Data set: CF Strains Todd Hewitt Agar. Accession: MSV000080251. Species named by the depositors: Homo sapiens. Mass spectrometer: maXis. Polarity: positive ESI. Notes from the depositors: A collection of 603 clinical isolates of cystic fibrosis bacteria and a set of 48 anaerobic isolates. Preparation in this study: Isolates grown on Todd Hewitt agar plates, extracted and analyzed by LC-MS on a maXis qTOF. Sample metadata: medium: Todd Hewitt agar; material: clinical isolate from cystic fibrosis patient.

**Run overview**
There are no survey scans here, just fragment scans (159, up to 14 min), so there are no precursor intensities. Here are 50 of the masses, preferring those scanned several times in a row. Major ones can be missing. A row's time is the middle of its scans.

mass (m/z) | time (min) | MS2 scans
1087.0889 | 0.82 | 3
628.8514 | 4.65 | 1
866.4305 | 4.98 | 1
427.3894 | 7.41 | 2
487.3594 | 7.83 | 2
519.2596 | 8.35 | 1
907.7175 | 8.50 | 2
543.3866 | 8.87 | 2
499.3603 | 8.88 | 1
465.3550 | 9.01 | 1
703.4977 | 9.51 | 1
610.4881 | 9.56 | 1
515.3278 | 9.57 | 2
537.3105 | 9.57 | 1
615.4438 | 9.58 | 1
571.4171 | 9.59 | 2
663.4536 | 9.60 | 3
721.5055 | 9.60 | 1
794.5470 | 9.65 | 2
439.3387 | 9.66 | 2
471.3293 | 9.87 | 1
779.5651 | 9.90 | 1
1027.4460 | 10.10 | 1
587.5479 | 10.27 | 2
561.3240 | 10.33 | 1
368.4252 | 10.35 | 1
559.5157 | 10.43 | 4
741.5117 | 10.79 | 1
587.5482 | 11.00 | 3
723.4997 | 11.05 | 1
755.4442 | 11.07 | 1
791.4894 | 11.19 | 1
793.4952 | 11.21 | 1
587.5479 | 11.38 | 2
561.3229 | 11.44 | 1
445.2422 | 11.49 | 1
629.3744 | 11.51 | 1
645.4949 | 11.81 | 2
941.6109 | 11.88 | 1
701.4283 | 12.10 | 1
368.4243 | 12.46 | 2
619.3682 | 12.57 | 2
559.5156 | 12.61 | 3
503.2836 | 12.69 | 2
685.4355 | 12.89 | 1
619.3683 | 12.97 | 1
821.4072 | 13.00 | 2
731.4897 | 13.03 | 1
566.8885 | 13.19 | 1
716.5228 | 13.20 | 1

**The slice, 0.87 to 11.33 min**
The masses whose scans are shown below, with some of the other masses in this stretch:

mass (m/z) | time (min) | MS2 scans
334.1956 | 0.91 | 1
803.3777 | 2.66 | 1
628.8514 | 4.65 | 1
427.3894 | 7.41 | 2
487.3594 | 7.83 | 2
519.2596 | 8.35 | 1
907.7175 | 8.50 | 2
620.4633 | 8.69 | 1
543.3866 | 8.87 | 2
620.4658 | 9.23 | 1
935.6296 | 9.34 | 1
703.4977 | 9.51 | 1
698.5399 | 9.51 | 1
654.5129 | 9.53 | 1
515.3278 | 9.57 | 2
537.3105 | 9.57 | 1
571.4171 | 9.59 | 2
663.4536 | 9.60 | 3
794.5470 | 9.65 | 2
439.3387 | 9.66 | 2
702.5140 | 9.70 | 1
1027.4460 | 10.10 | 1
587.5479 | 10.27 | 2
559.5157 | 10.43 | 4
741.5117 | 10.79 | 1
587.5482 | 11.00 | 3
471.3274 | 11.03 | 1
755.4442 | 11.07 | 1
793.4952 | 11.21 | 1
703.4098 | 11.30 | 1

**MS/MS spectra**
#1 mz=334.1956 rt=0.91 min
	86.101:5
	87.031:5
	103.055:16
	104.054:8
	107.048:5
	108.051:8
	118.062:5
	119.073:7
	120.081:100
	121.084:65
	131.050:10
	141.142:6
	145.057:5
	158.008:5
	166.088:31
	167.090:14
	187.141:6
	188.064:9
Fragments with one fitting formula: 120.081 C8H10N+, 103.055 C8H7+. No formula scored well. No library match.

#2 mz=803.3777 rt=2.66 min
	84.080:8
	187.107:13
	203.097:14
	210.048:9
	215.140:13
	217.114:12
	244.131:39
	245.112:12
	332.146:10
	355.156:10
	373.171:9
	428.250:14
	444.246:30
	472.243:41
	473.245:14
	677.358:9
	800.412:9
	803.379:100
Fragments with one fitting formula: 84.080 C5H10N+. No formula scored well. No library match.

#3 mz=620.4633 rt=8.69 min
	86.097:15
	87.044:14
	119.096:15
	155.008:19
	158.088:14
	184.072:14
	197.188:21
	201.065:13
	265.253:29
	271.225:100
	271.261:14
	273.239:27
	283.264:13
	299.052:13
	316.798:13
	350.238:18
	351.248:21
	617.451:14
Best ion formula, uncertain: C33H67NO7P+.
Assigned peaks: 86.097: C5H12N+ | 87.044: C4H7O2+ | 184.072: C5H15NO4P+ | 197.188: C13H25O+ | 265.253: C18H33O+ | 271.225: C16H31O3+ | 271.261: C17H35O2+ | 273.239: C16H33O3+ | 283.264: C18H35O2+

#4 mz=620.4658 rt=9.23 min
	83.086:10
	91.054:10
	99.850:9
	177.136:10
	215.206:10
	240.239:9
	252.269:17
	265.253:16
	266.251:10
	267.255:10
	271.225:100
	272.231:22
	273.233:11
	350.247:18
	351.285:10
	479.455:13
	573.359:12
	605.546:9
Best ion formula, uncertain: C33H67NO7P+. Class: Glycerophospholipids.
Assigned peaks: 83.086: C6H11+ | 91.054: C7H7+ | 252.269: C17H34N+ | 265.253: C18H33O+ | 271.225: C16H31O3+ | 350.247: C17H37NO4P+ | 351.285: C22H39O3+

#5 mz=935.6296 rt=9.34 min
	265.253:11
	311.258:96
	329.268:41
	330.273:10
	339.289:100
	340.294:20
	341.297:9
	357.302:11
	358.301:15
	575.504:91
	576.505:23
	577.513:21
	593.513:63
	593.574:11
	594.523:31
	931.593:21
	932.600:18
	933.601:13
No formula scored well. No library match.

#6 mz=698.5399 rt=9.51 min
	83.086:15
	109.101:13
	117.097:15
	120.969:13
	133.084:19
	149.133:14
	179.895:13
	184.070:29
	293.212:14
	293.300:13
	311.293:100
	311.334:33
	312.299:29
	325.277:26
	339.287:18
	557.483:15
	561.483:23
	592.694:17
Best ion formula, uncertain: C36H76NO11+.

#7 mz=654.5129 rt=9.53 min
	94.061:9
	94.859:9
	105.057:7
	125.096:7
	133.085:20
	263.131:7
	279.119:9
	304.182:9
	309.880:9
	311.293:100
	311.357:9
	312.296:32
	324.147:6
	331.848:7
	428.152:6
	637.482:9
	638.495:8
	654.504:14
C34H72NO10+; most likely C34H68O10 as [M+NH4]+. No structure assigned.
Candidates for C34H68O10 [M+NH4]+, with the chance of each: 0.43 CCCCCCCCCCCCCCCCCC(=O)OCCOCCOCCOCCOCCOCCOCCOCCO | 0.57 other
Assigned peaks: 125.096: C8H13O+ | 279.119: C15H19O5+ | 311.293: C20H39O2+ | 637.482: C34H69O10+ (loss of NH3)

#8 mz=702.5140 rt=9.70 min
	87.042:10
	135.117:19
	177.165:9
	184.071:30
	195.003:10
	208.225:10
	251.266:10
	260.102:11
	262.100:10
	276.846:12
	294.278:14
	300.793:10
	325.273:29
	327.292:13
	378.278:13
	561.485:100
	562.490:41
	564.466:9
Fragments with one fitting formula: 135.117 C10H15+. No formula scored well. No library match.

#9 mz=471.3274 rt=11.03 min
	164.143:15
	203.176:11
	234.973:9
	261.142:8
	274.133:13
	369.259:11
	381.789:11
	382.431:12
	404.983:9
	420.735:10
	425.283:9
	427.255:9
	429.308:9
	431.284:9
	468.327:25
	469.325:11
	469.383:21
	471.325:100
Losses from the precursor: C2H6O to 425.283. Fragments with one fitting formula: 164.143 C11H18N+. No formula scored well. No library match.

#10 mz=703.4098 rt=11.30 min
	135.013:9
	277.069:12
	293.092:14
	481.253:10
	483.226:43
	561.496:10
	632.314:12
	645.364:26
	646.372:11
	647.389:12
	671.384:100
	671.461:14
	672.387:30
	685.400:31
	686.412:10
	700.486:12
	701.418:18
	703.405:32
Losses from the precursor: H2O to 685.400, CH4O to 671.384. No formula scored well. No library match.

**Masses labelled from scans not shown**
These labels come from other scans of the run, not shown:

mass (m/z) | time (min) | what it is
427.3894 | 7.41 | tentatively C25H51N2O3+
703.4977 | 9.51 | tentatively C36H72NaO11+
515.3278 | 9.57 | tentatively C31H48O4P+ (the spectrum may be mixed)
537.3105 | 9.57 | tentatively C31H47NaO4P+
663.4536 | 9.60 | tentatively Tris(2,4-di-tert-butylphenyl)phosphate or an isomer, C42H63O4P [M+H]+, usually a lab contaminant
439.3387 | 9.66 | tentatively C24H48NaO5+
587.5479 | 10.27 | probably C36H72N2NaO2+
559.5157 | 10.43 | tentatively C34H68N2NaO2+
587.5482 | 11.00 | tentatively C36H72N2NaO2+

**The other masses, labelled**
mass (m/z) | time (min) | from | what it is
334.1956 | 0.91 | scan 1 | unknown
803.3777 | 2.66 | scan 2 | unknown
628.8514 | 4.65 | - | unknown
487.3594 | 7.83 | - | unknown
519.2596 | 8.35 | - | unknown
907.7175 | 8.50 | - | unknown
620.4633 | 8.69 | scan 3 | tentatively C33H67NO7P+
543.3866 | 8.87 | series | likely a PEG-type polymer or detergent, in a series with steps of C2H4O
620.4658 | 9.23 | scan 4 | tentatively C33H67NO7P+
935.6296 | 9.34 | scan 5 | unknown
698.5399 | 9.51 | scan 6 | tentatively C36H76NO11+
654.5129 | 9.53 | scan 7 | probably C34H68O10 [M+NH4]+
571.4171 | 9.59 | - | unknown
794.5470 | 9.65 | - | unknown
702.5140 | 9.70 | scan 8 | unknown
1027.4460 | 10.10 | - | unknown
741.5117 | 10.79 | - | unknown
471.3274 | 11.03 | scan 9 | unknown
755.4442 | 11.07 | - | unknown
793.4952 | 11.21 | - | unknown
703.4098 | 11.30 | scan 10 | unknown